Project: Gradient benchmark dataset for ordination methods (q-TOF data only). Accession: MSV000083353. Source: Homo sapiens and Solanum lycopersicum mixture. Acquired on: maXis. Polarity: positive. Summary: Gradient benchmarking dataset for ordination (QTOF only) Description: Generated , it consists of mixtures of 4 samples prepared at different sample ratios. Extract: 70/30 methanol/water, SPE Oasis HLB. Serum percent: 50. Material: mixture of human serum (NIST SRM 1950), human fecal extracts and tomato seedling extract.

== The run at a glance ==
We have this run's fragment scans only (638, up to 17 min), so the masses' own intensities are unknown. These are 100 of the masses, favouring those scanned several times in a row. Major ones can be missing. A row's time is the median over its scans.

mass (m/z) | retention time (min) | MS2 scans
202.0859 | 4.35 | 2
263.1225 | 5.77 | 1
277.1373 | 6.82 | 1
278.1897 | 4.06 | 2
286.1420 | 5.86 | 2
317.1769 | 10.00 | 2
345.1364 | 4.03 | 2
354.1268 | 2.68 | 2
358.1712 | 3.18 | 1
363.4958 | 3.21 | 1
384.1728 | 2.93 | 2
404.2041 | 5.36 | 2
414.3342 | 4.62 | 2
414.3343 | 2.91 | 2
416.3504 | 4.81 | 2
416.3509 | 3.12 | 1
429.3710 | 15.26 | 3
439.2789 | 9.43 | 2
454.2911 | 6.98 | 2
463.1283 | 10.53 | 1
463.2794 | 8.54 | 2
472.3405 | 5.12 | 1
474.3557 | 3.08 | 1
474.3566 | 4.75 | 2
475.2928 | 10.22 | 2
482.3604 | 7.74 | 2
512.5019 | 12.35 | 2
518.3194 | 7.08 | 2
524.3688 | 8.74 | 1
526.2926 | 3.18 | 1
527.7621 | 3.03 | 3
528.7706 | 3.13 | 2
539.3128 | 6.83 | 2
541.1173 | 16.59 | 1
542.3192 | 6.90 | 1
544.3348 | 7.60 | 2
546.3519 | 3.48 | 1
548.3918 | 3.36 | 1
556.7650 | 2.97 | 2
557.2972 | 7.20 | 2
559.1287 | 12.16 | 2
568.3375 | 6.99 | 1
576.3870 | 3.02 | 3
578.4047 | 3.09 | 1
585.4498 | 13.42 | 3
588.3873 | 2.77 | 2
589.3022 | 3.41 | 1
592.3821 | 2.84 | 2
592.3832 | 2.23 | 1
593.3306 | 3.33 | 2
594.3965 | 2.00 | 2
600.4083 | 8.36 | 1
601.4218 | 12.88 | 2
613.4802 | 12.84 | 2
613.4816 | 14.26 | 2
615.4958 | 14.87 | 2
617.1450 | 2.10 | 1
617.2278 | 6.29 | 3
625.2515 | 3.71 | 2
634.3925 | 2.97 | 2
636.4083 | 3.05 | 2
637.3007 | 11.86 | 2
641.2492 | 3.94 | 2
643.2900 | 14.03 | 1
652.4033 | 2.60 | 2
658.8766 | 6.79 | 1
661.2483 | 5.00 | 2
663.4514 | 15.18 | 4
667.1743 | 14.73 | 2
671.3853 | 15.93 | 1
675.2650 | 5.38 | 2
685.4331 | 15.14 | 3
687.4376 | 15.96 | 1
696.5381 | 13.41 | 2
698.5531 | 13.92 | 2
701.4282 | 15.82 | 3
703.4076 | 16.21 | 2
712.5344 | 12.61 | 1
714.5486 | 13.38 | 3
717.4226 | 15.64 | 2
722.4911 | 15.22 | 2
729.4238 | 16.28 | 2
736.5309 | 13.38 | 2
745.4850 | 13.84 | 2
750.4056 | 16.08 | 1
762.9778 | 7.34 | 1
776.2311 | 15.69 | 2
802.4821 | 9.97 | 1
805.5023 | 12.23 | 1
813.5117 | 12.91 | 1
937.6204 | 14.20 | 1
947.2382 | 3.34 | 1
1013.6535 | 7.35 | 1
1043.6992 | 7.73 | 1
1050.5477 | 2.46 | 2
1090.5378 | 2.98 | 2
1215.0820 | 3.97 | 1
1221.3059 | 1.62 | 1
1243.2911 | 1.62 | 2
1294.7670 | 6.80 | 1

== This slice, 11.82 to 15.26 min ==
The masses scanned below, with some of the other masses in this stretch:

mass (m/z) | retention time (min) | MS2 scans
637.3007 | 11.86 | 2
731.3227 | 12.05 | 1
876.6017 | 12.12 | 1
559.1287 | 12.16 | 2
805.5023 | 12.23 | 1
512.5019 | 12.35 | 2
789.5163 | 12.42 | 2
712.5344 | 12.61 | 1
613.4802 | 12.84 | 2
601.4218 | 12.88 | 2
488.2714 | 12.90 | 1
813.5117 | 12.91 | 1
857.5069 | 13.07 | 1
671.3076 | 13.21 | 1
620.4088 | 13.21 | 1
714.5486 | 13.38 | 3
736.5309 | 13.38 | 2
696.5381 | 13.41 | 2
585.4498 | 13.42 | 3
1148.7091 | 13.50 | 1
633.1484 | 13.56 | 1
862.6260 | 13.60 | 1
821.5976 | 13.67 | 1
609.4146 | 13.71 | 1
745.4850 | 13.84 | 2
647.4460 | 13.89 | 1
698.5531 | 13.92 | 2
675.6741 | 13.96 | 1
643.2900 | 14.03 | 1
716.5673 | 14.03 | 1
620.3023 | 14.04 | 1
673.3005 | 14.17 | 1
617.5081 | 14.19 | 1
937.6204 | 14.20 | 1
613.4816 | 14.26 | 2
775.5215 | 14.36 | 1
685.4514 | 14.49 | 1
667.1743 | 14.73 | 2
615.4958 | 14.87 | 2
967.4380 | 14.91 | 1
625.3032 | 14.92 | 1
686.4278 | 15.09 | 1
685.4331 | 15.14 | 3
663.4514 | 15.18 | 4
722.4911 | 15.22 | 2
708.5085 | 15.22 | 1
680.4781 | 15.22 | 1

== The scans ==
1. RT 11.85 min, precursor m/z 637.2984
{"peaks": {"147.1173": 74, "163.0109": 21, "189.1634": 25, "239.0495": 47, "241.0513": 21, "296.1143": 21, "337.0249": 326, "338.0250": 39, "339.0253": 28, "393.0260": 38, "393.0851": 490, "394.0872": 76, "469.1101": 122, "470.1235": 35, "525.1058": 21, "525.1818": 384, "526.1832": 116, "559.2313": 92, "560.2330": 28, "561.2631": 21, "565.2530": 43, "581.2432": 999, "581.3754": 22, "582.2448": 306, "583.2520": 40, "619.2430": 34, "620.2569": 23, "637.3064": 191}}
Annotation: Ion C33H51O8P2+, likely [M+H]+ of C33H50O8P2; structure open.
Annotated peaks: m/z 147.1173 C11H15+; m/z 337.0249 C18H10O5P+; m/z 393.0851 C15H23O8P2+; m/z 525.1818 C25H35O8P2+; m/z 581.2432 C29H43O8P2+; m/z 637.3064 C33H51O8P2+ precursor
Structure candidates for C33H50O8P2 [M+H]+, most likely first: CC(C)(C)c1ccc(OP2(=O)OCC3(CO2)COP(=O)(Oc2ccc(C(C)(C)C)cc2C(C)(C)C)OC3)c(C(C)(C)C)c1: 29%; something else: 71%

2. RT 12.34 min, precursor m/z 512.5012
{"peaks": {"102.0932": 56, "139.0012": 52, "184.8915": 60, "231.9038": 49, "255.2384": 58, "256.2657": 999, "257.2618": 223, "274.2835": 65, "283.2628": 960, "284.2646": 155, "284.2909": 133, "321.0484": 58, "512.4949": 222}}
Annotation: The ion is C32H66NO3+. This scan alone may not settle the call.

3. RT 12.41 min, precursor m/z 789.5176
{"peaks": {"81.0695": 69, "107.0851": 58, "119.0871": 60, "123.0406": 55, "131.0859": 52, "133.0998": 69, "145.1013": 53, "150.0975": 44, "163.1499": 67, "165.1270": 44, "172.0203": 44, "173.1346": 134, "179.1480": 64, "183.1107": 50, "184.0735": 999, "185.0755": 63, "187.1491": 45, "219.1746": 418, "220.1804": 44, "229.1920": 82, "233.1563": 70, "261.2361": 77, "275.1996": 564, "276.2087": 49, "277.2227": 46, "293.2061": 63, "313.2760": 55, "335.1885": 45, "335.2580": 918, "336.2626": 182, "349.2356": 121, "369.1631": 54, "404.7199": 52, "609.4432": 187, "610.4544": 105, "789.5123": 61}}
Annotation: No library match. Formula: undetermined. By mass alone: 145.1013 C11H13+, 131.0859 C10H11+, 107.0851 C8H11+, 81.0695 C6H9+.

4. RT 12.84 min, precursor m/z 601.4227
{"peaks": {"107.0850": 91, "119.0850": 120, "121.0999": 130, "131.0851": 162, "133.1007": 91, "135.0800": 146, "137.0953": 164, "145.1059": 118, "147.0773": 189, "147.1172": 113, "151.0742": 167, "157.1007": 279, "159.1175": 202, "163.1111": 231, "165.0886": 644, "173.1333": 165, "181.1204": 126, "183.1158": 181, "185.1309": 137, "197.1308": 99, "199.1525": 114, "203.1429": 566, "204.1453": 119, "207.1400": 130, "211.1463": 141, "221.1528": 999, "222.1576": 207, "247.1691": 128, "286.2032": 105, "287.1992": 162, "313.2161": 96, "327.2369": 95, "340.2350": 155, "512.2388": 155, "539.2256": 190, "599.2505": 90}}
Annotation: Tentative composition C40H57O4+.
Annotated peaks: m/z 107.0850 C8H11+; m/z 119.0850 C9H11+; m/z 131.0851 C10H11+; m/z 133.1007 C10H13+; m/z 135.0800 C9H11O+; m/z 137.0953 C9H13O+; m/z 147.1172 C11H15+; m/z 151.0742 C9H11O2+; m/z 157.1007 C12H13+; m/z 159.1175 C12H15+; m/z 163.1111 C11H15O+; m/z 183.1158 C14H15+; m/z 203.1429 C14H19O+; m/z 221.1528 C14H21O2+; m/z 247.1691 C16H23O2+; m/z 287.1992 C19H27O2+; m/z 313.2161 C21H29O2+

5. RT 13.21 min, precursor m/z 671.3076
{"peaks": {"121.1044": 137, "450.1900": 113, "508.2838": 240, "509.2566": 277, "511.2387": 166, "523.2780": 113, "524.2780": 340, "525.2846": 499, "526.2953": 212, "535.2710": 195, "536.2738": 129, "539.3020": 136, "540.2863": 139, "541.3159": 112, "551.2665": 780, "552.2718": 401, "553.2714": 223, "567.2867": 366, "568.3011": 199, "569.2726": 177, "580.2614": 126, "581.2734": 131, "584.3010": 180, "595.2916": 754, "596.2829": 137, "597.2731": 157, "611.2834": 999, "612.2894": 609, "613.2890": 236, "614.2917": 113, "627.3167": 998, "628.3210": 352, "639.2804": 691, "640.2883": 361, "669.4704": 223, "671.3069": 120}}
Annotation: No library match. Formula: undetermined. Precursor loses CH4O to 639.2804, CO2 to 627.3167, C6H10O5 to 509.2566.

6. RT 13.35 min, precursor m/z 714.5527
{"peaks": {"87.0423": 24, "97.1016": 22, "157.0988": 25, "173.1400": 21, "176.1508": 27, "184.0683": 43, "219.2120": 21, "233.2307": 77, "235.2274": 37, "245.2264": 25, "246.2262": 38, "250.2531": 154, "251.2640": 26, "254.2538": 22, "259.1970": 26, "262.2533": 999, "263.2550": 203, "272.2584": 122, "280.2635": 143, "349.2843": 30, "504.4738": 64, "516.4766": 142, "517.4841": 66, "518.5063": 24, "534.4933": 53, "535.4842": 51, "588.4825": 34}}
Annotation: Ion C40H76NO9+, likely [M+H]+ of C40H75NO9; structure open.
Annotated peaks: m/z 250.2531 C17H32N+; m/z 262.2533 C18H32N+; m/z 272.2584 C16H34NO2+; m/z 280.2635 C18H34NO+; m/z 504.4738 C33H62NO2+; m/z 516.4766 C34H62NO2+; m/z 535.4842 C38H63O+

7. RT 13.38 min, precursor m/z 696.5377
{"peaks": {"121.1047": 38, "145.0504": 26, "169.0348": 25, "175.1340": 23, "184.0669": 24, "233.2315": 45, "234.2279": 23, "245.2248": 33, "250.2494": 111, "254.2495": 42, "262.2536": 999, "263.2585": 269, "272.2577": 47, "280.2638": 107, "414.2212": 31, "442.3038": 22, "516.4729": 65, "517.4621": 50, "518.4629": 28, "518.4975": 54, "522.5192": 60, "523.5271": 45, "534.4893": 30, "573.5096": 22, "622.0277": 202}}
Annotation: Comes out with scan 6, and together they fit one molecule, C40H75NO9, as [M+H]+ there and [M+H-H2O]+ here. That would make the ion C40H74NO8+.
Annotated peaks: m/z 262.2536 C18H32N+; m/z 272.2577 C16H34NO2+; m/z 280.2638 C18H34NO+; m/z 517.4621 C34H61O3+

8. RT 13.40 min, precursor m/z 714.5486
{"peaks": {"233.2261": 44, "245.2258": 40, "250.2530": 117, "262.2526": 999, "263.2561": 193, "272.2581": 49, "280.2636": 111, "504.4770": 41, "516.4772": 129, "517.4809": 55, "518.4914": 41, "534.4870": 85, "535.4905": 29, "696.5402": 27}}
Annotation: Ion C40H76NO9+, likely [M+H]+ of C40H75NO9; structure open.
Annotated peaks: m/z 233.2261 C17H29+; m/z 245.2258 C18H29+; m/z 250.2530 C17H32N+; m/z 262.2526 C18H32N+; m/z 272.2581 C16H34NO2+; m/z 280.2636 C18H34NO+; m/z 504.4770 C33H62NO2+; m/z 516.4772 C34H62NO2+; m/z 518.4914 C34H64NO2+; m/z 534.4870 C34H64NO3+

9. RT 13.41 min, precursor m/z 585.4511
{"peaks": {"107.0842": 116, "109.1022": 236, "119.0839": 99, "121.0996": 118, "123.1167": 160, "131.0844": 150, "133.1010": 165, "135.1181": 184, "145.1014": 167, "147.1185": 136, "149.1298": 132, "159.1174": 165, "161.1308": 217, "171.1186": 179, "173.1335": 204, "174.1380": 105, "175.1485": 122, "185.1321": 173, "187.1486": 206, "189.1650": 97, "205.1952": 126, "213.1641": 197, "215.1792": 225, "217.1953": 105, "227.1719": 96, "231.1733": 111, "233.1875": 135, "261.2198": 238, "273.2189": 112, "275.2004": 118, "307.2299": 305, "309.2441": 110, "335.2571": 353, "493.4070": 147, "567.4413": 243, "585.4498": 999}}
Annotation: Tentative composition C37H61O5+.

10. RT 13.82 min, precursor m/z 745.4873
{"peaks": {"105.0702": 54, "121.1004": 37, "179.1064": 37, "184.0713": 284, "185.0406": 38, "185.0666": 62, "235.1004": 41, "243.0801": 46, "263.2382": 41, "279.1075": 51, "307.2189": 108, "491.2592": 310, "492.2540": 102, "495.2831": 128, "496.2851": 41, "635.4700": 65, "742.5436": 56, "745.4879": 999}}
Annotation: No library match. Formula: undetermined. By mass alone: 121.1004 C9H13+, 105.0702 C8H9+.

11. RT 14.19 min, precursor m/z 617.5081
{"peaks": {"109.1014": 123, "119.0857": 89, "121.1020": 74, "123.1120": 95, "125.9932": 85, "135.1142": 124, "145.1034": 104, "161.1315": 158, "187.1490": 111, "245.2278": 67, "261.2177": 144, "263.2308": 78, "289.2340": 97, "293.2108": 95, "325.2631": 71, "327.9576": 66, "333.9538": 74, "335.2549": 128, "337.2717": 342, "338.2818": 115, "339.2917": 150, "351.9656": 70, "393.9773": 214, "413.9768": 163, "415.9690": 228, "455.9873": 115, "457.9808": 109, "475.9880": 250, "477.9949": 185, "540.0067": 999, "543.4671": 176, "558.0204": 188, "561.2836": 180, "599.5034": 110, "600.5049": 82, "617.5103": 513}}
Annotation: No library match. Formula: undetermined. By mass alone: 161.1315 C12H17+, 119.0857 C9H11+, 109.1014 C8H13+.

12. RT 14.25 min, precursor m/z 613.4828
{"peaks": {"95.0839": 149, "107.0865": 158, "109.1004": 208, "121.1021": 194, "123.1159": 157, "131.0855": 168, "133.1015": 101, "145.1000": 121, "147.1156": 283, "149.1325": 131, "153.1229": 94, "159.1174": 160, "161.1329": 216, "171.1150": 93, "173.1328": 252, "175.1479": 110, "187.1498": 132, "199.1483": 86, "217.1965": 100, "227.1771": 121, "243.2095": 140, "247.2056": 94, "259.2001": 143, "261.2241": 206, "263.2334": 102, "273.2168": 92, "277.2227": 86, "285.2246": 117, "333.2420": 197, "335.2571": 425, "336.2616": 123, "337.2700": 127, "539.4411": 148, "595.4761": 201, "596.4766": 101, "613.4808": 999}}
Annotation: Ion C39H65O5+, likely [M+H]+ of C39H64O5; structure open.
Annotated peaks: m/z 109.1004 C8H13+; m/z 123.1159 C9H15+; m/z 131.0855 C10H11+; m/z 133.1015 C10H13+; m/z 145.1000 C11H13+; m/z 147.1156 C11H15+; m/z 149.1325 C11H17+; m/z 159.1174 C12H15+; m/z 161.1329 C12H17+; m/z 173.1328 C13H17+; m/z 175.1479 C13H19+; m/z 199.1483 C15H19+; m/z 243.2095 C18H27+; m/z 247.2056 C17H27O+; m/z 333.2420 C21H33O3+; m/z 335.2571 C21H35O3+; m/z 596.4766 C39H64O4+•; m/z 613.4808 C39H65O5+ precursor

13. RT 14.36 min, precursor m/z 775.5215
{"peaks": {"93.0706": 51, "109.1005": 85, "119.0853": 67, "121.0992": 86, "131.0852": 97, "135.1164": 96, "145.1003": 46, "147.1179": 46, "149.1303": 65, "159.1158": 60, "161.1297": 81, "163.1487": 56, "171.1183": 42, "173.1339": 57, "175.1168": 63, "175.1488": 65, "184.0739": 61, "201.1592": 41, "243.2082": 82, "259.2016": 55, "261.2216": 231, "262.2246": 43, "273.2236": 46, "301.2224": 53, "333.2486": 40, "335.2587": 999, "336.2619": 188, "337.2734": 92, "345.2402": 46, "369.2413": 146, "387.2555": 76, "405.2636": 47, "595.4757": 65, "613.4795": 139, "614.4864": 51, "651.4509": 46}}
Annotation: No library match. Formula: undetermined. By mass alone: 159.1158 C12H15+, 135.1164 C10H15+, 131.0852 C10H11+, 119.0853 C9H11+, 109.1005 C8H13+, 93.0706 C7H9+.

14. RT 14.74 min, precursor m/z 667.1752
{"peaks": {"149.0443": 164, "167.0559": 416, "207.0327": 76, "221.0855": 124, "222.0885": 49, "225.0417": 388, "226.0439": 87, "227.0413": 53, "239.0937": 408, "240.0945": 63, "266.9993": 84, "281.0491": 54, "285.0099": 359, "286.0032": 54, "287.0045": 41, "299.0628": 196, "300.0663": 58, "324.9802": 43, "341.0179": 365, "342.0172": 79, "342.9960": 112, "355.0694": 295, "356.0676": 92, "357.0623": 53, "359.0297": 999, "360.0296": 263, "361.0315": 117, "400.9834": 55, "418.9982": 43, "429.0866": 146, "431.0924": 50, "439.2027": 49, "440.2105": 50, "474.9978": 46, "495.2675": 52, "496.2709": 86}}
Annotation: Reads as siloxane background ion.

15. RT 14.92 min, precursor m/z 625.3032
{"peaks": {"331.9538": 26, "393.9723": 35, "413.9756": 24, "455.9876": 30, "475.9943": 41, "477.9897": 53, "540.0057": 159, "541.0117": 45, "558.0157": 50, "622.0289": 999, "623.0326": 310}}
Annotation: Tentative composition C29H45N4O11+. This scan alone may not settle the call. Much of the strong signal is not assigned to this ion.

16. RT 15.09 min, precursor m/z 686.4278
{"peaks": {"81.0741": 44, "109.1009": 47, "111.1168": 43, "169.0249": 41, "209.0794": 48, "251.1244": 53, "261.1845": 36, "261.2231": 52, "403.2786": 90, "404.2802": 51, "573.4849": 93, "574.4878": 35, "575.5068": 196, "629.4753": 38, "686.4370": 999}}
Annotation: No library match. Formula: undetermined. By mass alone: 111.1168 C8H15+, 109.1009 C8H13+.

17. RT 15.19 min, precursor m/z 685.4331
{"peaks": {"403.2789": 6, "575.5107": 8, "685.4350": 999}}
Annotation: Tentative composition C42H63NaO4P+. This ion alone may not settle the call.

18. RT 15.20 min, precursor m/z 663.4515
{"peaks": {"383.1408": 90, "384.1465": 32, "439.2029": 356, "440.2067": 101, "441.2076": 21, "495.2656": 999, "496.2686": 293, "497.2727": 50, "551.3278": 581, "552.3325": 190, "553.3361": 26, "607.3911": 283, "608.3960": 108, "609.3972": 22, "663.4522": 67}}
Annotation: [M+H]+, C42H63O4P, CC(C)(C)c1ccc(OP(=O)(Oc2ccc(C(C)(C)C)cc2C(C)(C)C)Oc2ccc(C(C)(C)C)cc2C(C)(C)C)c(C(C)(C)C)c1, Tris(2,4-di-tert-butylphenyl)phosphate [level 2].
Annotated peaks: m/z 383.1408 C22H24O4P+; m/z 439.2029 C26H32O4P+; m/z 495.2656 C30H40O4P+; m/z 551.3278 C34H48O4P+; m/z 607.3911 C38H56O4P+; m/z 663.4522 C42H64O4P+ precursor

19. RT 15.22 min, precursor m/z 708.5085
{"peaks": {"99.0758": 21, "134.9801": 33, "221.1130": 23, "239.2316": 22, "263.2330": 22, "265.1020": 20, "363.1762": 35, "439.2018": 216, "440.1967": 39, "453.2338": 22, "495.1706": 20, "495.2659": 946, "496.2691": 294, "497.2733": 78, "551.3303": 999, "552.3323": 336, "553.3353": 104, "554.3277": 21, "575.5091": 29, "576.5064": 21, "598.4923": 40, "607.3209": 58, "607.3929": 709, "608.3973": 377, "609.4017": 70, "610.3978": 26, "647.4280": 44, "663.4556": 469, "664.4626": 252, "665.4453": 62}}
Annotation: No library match. Formula candidates: C44H71NO4P+ 0.11.

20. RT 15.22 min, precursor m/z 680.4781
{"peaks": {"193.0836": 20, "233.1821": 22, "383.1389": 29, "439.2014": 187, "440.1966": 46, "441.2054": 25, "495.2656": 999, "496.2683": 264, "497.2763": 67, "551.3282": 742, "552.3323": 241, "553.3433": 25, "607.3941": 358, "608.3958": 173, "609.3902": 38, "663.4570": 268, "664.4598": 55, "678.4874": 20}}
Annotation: Appears at about the same time as scan 18, and together they fit one molecule, C42H63O4P, as [M+H]+ there and [M+NH4]+ here. Likely Tris(2,4-di-tert-butylphenyl)phosphate, CC(C)(C)c1ccc(OP(=O)(Oc2ccc(C(C)(C)C)cc2C(C)(C)C)Oc2ccc(C(C)(C)C)cc2C(C)(C)C)c(C(C)(C)C)c1 (C42H63O4P, [M+NH4]+).
Annotated peaks: m/z 439.2014 C26H32O4P+; m/z 440.1966 C25H31NO4P+; m/z 495.2656 C30H40O4P+; m/z 551.3282 C34H48O4P+
Structure candidates for C42H63O4P [M+NH4]+, most likely first: Tris(2,4-di-tert-butylphenyl)phosphate, CC(C)(C)c1ccc(OP(=O)(Oc2ccc(C(C)(C)C)cc2C(C)(C)C)Oc2ccc(C(C)(C)C)cc2C(C)(C)C)c(C(C)(C)C)c1: 80%; something else: 20%

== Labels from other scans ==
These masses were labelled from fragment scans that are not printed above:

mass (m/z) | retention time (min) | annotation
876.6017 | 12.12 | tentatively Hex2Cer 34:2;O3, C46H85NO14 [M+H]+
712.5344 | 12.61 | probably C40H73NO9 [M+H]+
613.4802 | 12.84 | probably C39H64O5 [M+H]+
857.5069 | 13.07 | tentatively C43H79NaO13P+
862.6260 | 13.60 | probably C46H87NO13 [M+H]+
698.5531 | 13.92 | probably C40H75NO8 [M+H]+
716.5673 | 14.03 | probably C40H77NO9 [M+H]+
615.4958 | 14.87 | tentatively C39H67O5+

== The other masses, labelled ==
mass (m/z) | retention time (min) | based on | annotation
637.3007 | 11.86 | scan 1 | probably C33H50O8P2 [M+H]+
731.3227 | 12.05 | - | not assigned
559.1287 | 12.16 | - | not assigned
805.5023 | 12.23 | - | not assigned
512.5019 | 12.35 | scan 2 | probably C32H66NO3+
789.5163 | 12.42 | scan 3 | not assigned
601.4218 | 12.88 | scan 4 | tentatively C40H57O4+
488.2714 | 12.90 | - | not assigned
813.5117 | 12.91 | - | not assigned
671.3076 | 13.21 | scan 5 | not assigned
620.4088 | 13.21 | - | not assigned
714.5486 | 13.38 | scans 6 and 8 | probably C40H75NO9 [M+H]+
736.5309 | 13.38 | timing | probably [M+Na]+ of the molecule that gives 714.5486 (C40H75NO9)
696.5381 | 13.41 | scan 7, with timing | probably [M+H-H2O]+ of the molecule that gives 714.5486 (C40H75NO9)
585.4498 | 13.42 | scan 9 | tentatively C37H61O5+
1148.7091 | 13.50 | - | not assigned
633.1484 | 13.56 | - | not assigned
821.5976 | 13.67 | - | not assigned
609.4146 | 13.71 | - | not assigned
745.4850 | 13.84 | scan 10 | not assigned
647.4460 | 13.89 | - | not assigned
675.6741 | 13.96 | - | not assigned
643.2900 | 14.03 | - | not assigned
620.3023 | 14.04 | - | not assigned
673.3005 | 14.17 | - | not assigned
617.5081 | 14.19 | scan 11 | not assigned
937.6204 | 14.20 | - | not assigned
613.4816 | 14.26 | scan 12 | probably C39H64O5 [M+H]+
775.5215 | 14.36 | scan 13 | not assigned
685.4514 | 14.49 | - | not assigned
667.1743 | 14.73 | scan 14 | probably a siloxane background ion
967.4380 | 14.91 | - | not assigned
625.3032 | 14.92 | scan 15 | tentatively C29H45N4O11+ (the spectrum may be mixed)
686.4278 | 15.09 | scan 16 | not assigned
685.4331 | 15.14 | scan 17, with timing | probably [M+Na]+ of the molecule that gives 663.4514 (putatively Tris(2,4-di-tert-butylphenyl)phosphate), usually a lab contaminant
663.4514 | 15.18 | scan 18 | putatively Tris(2,4-di-tert-butylphenyl)phosphate, C42H63O4P [M+H]+, usually a lab contaminant
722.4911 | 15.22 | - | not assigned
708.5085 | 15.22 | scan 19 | not assigned
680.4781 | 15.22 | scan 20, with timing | probably [M+NH4]+ of the molecule that gives 663.4514 (putatively Tris(2,4-di-tert-butylphenyl)phosphate), usually a lab contaminant

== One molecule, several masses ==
- At 13.38 min, 3 masses probably come from one molecule, C40H75NO9: 714.5486 [M+H]+, 736.5309 [M+Na]+ and 696.5381 [M+H-H2O]+.
- At 15.18 min, 3 masses probably come from one molecule, putatively Tris(2,4-di-tert-butylphenyl)phosphate (C42H63O4P), usually a lab contaminant: 663.4514 [M+H]+, 685.4331 [M+Na]+ and 680.4781 [M+NH4]+.